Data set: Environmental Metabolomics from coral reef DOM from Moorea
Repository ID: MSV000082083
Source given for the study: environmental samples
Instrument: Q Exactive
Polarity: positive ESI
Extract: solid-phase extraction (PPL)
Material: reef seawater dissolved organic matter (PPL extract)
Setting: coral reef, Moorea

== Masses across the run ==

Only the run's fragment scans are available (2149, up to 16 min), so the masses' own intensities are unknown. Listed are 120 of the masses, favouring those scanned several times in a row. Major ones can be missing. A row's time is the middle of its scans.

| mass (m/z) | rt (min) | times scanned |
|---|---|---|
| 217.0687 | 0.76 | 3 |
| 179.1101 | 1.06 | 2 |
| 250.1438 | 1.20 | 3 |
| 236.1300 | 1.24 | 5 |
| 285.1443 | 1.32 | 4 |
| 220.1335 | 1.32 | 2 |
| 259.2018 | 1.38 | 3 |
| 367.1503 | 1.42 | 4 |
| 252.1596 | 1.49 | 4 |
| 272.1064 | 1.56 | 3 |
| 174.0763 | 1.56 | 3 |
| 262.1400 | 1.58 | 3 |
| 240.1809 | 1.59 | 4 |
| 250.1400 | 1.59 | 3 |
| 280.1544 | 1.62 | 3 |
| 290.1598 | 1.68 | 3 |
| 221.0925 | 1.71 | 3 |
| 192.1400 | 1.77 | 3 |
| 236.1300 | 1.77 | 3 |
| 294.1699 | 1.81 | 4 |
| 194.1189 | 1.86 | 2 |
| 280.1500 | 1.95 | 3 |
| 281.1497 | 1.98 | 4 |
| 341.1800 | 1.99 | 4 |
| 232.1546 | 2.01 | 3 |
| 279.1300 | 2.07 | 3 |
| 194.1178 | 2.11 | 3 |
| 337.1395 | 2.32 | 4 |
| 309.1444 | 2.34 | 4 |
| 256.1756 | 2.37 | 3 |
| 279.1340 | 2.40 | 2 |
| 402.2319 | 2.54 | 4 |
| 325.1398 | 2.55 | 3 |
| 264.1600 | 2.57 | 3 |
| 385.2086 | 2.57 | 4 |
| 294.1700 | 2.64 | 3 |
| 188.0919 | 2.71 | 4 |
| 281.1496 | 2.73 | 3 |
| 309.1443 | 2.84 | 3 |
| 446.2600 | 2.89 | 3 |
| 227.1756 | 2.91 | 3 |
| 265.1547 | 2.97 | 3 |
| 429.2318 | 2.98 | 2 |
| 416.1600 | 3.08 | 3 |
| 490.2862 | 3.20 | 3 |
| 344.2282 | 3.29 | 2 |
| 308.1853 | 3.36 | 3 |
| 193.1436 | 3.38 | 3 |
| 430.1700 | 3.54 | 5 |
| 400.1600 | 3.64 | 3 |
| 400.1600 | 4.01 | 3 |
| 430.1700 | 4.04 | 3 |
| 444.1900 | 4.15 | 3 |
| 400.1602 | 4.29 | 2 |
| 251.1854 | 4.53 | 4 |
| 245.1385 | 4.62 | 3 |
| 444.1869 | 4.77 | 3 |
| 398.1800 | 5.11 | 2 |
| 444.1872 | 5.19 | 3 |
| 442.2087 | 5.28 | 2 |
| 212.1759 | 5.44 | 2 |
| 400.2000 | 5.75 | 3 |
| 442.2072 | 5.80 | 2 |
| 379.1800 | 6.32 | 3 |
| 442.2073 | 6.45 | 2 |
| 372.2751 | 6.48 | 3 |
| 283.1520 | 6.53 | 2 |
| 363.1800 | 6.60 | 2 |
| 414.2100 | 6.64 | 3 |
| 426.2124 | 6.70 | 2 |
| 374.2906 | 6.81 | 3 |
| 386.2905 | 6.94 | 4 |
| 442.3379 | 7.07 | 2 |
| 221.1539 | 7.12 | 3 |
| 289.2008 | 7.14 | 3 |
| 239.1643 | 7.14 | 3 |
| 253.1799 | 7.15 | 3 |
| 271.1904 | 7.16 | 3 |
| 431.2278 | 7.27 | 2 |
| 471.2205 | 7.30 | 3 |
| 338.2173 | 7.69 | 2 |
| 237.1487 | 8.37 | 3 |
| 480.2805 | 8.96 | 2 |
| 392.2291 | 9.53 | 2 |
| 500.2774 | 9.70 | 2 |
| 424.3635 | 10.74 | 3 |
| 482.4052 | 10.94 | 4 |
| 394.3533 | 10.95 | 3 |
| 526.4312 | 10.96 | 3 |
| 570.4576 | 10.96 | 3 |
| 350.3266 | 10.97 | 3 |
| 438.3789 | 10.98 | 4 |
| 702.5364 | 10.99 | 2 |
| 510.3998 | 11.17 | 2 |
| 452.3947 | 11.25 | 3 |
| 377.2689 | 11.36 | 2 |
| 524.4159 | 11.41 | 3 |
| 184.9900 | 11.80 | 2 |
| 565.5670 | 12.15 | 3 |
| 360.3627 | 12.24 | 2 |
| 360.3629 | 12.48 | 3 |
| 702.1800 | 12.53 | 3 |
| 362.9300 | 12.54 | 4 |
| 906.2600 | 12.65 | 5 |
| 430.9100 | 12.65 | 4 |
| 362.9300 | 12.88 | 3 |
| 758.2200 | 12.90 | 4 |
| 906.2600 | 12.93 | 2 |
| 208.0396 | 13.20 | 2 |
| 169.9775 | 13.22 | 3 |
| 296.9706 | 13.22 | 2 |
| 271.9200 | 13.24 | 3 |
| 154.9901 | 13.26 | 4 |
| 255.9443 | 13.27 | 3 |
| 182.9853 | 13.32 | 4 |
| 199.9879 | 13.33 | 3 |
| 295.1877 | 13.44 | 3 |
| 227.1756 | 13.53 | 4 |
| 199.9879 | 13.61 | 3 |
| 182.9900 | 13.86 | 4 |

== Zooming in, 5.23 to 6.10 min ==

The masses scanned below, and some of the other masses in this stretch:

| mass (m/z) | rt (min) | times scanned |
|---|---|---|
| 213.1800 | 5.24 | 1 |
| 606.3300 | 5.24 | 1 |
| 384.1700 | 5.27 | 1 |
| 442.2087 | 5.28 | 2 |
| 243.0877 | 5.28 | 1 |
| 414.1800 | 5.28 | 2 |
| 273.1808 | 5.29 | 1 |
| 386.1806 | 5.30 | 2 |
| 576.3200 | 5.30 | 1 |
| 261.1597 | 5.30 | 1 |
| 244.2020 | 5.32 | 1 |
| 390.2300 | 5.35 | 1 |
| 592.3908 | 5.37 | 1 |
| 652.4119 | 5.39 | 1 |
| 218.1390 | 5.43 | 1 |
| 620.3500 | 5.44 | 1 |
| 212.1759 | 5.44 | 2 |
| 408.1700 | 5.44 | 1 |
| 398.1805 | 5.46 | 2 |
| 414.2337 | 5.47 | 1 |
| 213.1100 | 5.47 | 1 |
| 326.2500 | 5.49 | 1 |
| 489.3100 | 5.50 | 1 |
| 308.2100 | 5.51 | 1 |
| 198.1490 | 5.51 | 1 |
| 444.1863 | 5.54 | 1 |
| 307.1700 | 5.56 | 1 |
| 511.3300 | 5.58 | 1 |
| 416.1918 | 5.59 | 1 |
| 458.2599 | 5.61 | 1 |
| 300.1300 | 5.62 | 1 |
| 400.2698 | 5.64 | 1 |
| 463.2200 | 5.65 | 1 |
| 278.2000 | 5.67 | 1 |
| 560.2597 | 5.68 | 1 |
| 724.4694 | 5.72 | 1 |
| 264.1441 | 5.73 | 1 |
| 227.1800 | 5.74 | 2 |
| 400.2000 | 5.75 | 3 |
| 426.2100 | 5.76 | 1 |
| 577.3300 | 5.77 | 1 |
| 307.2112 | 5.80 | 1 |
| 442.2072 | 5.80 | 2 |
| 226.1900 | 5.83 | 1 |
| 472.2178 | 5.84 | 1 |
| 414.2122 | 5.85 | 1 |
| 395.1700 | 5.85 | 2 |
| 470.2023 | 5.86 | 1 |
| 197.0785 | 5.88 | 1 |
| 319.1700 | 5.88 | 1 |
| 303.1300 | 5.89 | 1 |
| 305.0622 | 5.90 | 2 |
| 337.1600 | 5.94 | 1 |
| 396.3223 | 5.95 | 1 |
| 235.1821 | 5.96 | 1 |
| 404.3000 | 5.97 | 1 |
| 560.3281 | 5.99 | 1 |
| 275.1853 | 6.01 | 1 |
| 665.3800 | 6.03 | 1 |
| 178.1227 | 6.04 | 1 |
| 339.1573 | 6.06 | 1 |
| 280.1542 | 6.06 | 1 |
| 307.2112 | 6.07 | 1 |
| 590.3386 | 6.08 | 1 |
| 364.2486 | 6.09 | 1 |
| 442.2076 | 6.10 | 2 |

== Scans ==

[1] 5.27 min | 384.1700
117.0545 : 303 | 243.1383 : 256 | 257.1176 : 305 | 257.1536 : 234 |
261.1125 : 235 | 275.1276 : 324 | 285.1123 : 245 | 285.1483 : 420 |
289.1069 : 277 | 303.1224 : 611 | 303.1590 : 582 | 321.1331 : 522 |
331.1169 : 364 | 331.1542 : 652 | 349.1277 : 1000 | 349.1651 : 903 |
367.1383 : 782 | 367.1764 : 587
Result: Likely metal adduct ion. Confidence 0.78.

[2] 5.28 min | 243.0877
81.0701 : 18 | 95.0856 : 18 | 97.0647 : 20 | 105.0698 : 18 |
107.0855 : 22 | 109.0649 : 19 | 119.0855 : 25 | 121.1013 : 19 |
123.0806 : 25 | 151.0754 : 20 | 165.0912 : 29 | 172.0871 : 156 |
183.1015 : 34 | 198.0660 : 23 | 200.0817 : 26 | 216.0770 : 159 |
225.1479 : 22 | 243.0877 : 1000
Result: [M+H]+ of C12H10N4O2; probably lumichrome, Cc1cc2nc3[nH]c(=O)[nH]c(=O)c3nc2cc1C or a near isomer. Confidence 0.87.
Peaks:
  105.0698 = C8H9+
  119.0855 = C9H11+
  172.0871 = C10H10N3+ (C2HNO2 lost)
  198.0660 = C11H8N3O+ (CH3NO lost)
  200.0817 = C11H10N3O+ (HNCO lost)
  216.0770 = C11H10N3O2+ (HCN lost)
  243.0877 = C12H11N4O2+ precursor

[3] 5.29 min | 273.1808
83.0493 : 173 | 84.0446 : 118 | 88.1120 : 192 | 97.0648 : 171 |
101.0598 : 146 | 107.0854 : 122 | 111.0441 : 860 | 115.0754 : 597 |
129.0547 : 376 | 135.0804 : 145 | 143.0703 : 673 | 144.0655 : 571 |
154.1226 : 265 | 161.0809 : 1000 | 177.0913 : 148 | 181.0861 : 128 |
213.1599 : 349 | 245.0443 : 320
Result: Best ion formula, uncertain: C13H25N2O4+. Confidence 0.53.
Peaks:
  83.0493 = C5H7O+
  84.0446 = C4H6NO+
  88.1120 = C5H14N+
  97.0648 = C6H9O+
  101.0598 = C5H9O2+
  107.0854 = C8H11+
  111.0441 = C6H7O2+
  115.0754 = C6H11O2+
  129.0547 = C6H9O3+
  135.0804 = C9H11O+
  143.0703 = C7H11O3+
  144.0655 = C6H10NO3+
  154.1226 = C9H16NO+
  161.0809 = C7H13O4+
  177.0913 = C11H13O2+
  181.0861 = C10H13O3+
  213.1599 = C11H21N2O2+ (C2H4O2 lost)

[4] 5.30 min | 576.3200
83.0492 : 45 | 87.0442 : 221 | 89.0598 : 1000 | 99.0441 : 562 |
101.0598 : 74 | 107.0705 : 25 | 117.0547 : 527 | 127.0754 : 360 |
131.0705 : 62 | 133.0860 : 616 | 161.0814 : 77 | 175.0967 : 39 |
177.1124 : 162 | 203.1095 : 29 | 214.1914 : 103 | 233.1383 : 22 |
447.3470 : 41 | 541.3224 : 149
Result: Small ions: 161.0814 C7H13O4+, 133.0860 C6H13O3+, 131.0705 C6H11O3+, 127.0754 C7H11O2+, 117.0547 C5H9O3+, 101.0598 C5H9O2+, 99.0441 C5H7O2+, 89.0598 C4H9O2+, 87.0442 C4H7O2+. Often a marker: 133.0860 (polyethylene glycol unit), 89.0598 (polyethylene glycol unit); isomers are possible.

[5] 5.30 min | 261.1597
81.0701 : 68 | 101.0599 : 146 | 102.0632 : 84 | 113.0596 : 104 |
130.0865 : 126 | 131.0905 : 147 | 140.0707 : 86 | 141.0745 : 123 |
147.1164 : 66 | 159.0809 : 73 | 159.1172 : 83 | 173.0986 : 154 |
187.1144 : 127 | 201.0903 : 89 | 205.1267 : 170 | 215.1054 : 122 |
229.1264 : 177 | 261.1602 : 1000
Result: The ion is C15H21N2O2+. This ion alone may not settle the call. Confidence 0.94.
Peaks:
  81.0701 = C6H9+
  101.0599 = C5H9O2+
  113.0596 = C6H9O2+
  130.0865 = C6H12NO2+
  140.0707 = C7H10NO2+
  147.1164 = C11H15+
  159.0809 = C11H11O+
  159.1172 = C12H15+
  201.0903 = C13H13O2+ (C2H8N2 lost)
  261.1602 = C15H21N2O2+ precursor

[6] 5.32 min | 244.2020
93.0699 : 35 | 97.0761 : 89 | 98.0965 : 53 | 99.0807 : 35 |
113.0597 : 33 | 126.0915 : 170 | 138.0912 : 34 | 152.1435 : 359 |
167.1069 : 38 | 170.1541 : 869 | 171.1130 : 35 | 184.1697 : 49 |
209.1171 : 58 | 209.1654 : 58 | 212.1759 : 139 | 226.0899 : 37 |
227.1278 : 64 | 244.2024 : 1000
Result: Likely formula C12H25N3O2 ([M+H]+, ion C12H26N3O2+). This scan alone may not settle the call. Confidence 0.79.
Peaks:
  93.0699 = C7H9+
  97.0761 = C5H9N2+
  98.0965 = C6H12N+
  99.0807 = C6H11O+
  126.0915 = C7H12NO+
  152.1435 = C10H18N+ (C2H8N2O2 lost)
  170.1541 = C10H20NO+ (C2H6N2O lost)
  171.1130 = C8H15N2O2+ (C4H11N lost)
  184.1697 = C11H22NO+ (CH4N2O lost)
  209.1654 = C12H21N2O+ (H2O + NH3 lost)
  212.1759 = C11H22N3O+ (CH4O lost)
  244.2024 = C12H26N3O2+ precursor

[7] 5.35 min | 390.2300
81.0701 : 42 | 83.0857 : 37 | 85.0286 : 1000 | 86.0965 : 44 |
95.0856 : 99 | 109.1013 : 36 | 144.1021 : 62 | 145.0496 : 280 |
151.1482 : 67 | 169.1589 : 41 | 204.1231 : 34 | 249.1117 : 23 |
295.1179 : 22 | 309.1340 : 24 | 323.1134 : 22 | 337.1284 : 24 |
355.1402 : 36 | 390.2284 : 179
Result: Best ion formula, uncertain: C22H32NO5+. Confidence 0.75.
Peaks:
  81.0701 = C6H9+
  85.0286 = C4H5O2+
  86.0965 = C5H12N+
  95.0856 = C7H11+
  144.1021 = C7H14NO2+
  145.0496 = C6H9O4+
  151.1482 = C11H19+
  169.1589 = C11H21O+
  390.2284 = C22H32NO5+ precursor

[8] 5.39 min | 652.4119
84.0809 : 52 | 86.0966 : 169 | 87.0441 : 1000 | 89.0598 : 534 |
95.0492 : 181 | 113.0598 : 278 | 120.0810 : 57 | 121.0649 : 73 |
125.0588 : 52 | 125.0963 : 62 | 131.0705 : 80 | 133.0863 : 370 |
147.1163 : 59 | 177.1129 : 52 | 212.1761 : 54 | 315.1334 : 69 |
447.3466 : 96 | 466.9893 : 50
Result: [M+NH4]+ of C28H58O15; best candidate, uncertain: HO-PEG14-OH, OCCOCCOCCOCCOCCOCCOCCOCCOCCOCCOCCOCCOCCOCCO. Confidence 0.65. Likely class: Organooxygen compounds.
Chance of each structure for C28H58O15 [M+NH4]+:
  HO-PEG14-OH, OCCOCCOCCOCCOCCOCCOCCOCCOCCOCCOCCOCCOCCOCCO: 0.65
  none of these: 0.35
Peaks:
  87.0441 = C4H7O2+
  89.0598 = C4H9O2+
  95.0492 = C6H7O+
  113.0598 = C6H9O2+
  121.0649 = C8H9O+
  125.0588 = C7H9O2+
  125.0963 = C8H13O+
  131.0705 = C6H11O3+
  133.0863 = C6H13O3+
  147.1163 = C11H15+
  177.1129 = C8H17O4+

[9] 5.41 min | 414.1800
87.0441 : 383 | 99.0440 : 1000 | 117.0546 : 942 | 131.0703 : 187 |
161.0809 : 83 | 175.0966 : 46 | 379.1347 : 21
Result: Likely metal adduct ion. This scan alone may not settle the call. Confidence 0.73.

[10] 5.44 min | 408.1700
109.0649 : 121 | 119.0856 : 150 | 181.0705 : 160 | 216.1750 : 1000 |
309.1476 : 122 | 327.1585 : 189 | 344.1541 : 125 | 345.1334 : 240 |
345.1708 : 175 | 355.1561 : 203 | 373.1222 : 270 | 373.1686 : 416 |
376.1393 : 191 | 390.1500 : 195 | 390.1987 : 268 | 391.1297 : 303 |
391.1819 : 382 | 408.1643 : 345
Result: Precursor loses CH2O2 + H2O to 344.1541. Small ions: 119.0856 C9H11+, 109.0649 C7H9O+.

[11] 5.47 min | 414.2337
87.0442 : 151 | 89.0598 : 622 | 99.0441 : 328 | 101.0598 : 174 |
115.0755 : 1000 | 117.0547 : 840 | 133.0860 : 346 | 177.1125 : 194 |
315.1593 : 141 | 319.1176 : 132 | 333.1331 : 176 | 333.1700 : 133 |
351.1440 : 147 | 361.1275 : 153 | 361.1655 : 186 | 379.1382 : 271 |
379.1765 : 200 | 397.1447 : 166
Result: Likely formula C17H32O10 ([M+NH4]+, ion C17H36NO10+). This scan alone may not settle the call. Confidence 0.83.
Peaks:
  87.0442 = C4H7O2+
  89.0598 = C4H9O2+
  99.0441 = C5H7O2+
  101.0598 = C5H9O2+
  115.0755 = C6H11O2+
  117.0547 = C5H9O3+
  133.0860 = C6H13O3+
  177.1125 = C8H17O4+

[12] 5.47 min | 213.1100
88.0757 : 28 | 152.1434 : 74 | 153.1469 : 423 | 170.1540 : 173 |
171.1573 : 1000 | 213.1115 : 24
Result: Not annotated.

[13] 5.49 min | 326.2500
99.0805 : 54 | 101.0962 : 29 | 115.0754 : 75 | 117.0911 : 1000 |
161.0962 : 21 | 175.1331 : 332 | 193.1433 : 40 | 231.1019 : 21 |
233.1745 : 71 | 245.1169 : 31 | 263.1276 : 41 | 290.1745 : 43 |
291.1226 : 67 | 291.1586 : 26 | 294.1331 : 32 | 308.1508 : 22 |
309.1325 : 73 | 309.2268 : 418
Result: Small ions: 117.0911 C6H13O2+, 115.0754 C6H11O2+, 99.0805 C6H11O+.

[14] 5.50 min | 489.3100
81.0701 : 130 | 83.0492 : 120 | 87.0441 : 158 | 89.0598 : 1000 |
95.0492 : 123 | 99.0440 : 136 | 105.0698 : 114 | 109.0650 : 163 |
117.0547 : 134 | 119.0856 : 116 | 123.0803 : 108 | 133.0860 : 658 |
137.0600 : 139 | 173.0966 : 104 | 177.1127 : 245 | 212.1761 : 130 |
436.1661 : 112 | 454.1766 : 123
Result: Best ion formula, uncertain: C21H46NO11+. The selected precursor is its M+1 isotope peak. Confidence 0.71.

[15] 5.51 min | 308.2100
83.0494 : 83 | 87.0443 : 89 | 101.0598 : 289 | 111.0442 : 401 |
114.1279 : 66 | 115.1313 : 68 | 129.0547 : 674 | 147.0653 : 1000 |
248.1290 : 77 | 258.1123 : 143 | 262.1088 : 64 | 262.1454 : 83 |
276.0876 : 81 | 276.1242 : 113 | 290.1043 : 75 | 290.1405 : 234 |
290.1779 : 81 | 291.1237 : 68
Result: Small ions: 114.1279 C7H16N+, 101.0598 C5H9O2+, 87.0443 C4H7O2+, 83.0494 C5H7O+.

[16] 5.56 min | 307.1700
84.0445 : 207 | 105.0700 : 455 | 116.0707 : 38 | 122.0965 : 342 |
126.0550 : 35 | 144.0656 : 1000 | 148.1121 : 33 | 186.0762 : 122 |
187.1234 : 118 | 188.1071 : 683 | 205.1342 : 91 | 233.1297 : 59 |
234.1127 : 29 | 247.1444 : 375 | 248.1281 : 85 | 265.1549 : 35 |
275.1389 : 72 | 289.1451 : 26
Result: Small ions: 144.0656 C6H10NO3+, 122.0965 C8H12N+, 105.0700 C8H9+, 84.0445 C4H6NO+. Often a marker: 84.0445 (glutamate or glutamine fragment); isomers are possible.

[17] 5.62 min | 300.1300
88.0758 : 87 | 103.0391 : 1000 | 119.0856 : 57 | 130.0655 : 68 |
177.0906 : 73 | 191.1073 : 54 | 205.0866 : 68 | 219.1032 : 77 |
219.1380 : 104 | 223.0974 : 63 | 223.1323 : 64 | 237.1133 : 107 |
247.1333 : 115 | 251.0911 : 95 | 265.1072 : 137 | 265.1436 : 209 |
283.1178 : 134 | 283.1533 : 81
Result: Small ions: 119.0856 C9H11+, 103.0391 C4H7O3+, 88.0758 C4H10NO+.

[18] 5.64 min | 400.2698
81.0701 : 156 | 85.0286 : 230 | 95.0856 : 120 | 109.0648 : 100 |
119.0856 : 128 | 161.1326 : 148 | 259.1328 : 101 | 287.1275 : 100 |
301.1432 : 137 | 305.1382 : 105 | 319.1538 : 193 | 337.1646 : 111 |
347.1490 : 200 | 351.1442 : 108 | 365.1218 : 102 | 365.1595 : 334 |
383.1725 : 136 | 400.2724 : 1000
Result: Small ions: 161.1326 C12H17+, 119.0856 C9H11+, 109.0648 C7H9O+, 95.0856 C7H11+, 85.0286 C4H5O2+, 81.0701 C6H9+.

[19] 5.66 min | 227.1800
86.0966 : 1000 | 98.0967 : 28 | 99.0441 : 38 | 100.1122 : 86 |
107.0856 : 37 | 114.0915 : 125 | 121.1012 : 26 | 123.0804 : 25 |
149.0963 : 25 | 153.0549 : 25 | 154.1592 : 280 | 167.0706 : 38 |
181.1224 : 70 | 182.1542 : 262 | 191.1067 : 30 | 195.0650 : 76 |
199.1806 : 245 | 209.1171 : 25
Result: Not annotated.

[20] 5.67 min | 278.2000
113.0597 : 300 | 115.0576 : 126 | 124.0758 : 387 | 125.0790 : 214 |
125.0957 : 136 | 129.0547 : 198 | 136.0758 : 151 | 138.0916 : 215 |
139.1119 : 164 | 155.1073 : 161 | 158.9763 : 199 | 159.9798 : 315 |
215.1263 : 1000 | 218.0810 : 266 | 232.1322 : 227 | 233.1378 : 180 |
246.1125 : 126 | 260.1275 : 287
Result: Unassigned.

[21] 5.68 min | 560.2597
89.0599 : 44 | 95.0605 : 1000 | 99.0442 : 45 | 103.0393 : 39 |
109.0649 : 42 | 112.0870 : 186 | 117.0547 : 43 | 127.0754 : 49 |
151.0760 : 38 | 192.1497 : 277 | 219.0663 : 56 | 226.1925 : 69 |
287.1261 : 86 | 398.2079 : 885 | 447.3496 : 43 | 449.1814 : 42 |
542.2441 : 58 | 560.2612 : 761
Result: Precursor loses C6H10O5 to 398.2079. Small ions: 112.0870 C5H10N3+, 95.0605 C5H7N2+.

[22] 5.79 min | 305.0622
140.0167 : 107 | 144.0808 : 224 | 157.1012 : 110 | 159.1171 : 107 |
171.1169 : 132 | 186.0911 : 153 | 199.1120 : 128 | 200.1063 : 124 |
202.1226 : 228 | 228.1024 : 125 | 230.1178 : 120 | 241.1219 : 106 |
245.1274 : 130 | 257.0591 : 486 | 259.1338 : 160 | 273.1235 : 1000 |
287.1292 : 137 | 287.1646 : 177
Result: Best ion formula, uncertain: C11H17N2O4S2+. This scan alone may not settle the call. Some main peaks are unassigned, so the spectrum may be mixed.

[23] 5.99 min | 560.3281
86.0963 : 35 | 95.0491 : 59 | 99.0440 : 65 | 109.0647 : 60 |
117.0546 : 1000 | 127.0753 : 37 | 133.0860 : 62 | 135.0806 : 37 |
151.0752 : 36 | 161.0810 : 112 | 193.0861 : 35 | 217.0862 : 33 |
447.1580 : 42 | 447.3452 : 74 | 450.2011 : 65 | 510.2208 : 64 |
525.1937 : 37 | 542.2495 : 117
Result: Best ion formula, uncertain: C24H50NO13+. Confidence 0.56.
Peaks:
  95.0491 = C6H7O+
  99.0440 = C5H7O2+
  109.0647 = C7H9O+
  117.0546 = C5H9O3+
  133.0860 = C6H13O3+
  161.0810 = C7H13O4+

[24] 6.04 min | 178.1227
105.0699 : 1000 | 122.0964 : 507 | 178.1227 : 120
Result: Likely formula C11H15NO ([M+H]+, ion C11H16NO+). Confidence 0.84.
Chance of each structure for C11H15NO [M+H]+:
  N-Phenethylpropionamide, CCC(=O)NCCc1ccccc1: 0.31
  none of these: 0.69
Peaks:
  105.0699 = C8H9+ (C3H7NO lost)
  122.0964 = C8H12N+ (C3H4O lost)
  178.1227 = C11H16NO+ precursor

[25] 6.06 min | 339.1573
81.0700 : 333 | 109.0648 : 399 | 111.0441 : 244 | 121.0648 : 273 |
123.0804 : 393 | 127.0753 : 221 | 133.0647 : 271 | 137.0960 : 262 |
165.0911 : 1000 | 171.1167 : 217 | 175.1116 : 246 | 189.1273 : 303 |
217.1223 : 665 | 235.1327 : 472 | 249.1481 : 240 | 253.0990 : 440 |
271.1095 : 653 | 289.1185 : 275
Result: Best ion formula, uncertain: C19H24NaO4+. This ion alone may not settle the call. Confidence 0.61.
Peaks:
  81.0700 = C6H9+
  109.0648 = C7H9O+
  111.0441 = C6H7O2+
  121.0648 = C8H9O+
  123.0804 = C8H11O+
  127.0753 = C7H11O2+
  133.0647 = C9H9O+
  137.0960 = C9H13O+
  165.0911 = C10H13O2+
  171.1167 = C13H15+
  175.1116 = C12H15O+
  189.1273 = C13H17O+
  217.1223 = C14H17O2+
  235.1327 = C14H19O3+
  249.1481 = C15H21O3+ (C4H3NaO lost)

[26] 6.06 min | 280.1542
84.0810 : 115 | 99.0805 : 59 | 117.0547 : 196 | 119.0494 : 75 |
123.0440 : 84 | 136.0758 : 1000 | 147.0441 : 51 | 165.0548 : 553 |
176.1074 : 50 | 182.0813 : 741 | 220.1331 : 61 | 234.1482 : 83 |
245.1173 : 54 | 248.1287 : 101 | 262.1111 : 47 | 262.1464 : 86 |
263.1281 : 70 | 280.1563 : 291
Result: C15H21NO4, [M+H]+: CCCCCC(=O)NC(Cc1ccc(O)cc1)C(=O)O or an isomer (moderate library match).
Peaks:
  99.0805 = C6H11O+
  119.0494 = C8H7O+
  123.0440 = C7H7O2+
  136.0758 = C8H10NO+
  147.0441 = C9H7O2+
  165.0548 = C9H9O3+
  182.0813 = C9H12NO3+ (C6H10O lost)
  234.1482 = C14H20NO2+ (CH2O2 lost)
  280.1563 = C15H22NO4+ precursor

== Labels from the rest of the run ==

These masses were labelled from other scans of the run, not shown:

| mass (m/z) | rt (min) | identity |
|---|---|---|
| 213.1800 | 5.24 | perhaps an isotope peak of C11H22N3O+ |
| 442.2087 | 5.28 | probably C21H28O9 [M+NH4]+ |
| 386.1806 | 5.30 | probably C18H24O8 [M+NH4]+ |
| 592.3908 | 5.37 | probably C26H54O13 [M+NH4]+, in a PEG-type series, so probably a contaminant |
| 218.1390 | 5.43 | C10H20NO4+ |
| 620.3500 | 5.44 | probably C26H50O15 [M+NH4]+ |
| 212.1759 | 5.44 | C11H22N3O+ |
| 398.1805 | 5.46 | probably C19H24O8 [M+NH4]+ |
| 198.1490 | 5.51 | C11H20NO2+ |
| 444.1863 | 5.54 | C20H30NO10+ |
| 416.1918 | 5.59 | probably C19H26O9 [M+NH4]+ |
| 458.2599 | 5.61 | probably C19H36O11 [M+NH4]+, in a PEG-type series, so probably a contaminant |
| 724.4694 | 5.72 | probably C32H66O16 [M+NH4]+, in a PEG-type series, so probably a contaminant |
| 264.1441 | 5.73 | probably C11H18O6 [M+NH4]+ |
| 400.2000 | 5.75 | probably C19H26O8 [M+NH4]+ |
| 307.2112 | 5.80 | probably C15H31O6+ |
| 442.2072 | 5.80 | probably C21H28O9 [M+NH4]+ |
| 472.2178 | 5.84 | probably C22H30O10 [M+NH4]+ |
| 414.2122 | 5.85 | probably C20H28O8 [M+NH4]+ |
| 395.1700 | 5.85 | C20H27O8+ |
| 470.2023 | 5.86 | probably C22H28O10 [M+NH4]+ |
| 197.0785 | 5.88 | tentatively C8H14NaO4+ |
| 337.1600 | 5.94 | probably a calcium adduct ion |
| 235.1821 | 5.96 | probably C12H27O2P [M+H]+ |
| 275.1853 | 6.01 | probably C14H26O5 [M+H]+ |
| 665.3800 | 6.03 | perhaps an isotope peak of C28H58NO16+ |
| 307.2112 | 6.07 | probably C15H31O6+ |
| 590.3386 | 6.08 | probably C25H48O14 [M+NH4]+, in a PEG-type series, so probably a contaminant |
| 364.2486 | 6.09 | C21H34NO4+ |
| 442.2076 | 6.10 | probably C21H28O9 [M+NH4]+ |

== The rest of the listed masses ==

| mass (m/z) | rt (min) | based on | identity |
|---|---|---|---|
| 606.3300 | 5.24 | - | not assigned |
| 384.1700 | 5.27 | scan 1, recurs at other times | probably a metal adduct ion (perhaps background, or a peak's tail) |
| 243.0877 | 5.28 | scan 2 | likely lumichrome or an isomer, C12H10N4O2 [M+H]+ |
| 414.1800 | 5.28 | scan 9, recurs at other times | probably a metal adduct ion (perhaps background, or a peak's tail) |
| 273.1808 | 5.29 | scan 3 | tentatively C13H25N2O4+ |
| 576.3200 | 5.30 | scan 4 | not assigned |
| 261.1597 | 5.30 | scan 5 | probably C15H21N2O2+ |
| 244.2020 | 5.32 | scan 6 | probably C12H25N3O2 [M+H]+ |
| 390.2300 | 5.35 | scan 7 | tentatively C22H32NO5+ |
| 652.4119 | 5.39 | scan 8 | tentatively HO-PEG14-OH, C28H58O15 [M+NH4]+, usually a lab contaminant |
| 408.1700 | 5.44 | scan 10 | not assigned |
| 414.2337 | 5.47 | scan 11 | probably C17H32O10 [M+NH4]+, in a PEG-type series, so probably a contaminant |
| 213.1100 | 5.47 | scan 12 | not assigned |
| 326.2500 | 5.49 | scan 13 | not assigned |
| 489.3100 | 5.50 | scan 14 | perhaps an isotope peak of C21H46NO11+ |
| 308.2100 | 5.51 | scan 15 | not assigned |
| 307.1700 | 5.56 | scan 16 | not assigned |
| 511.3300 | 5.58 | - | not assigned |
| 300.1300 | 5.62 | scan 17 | not assigned |
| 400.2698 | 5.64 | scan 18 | not assigned |
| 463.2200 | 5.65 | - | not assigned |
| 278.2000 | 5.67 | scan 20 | not assigned |
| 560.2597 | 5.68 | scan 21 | not assigned |
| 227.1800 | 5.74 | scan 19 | not assigned |
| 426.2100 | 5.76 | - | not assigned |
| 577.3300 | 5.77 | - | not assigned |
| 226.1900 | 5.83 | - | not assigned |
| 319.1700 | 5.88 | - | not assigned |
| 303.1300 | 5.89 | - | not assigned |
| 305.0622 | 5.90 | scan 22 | tentatively C11H17N2O4S2+ (the spectrum may be mixed) |
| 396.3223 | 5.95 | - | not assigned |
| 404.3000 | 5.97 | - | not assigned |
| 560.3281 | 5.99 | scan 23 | tentatively C24H50NO13+ |
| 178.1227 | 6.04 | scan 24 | probably C11H15NO [M+H]+ |
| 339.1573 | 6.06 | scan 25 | tentatively C19H24NaO4+ |
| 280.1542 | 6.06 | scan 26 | tentatively CCCCCC(=O)NC(Cc1ccc(O)cc1)C(=O)O or an isomer, C15H21NO4 [M+H]+ |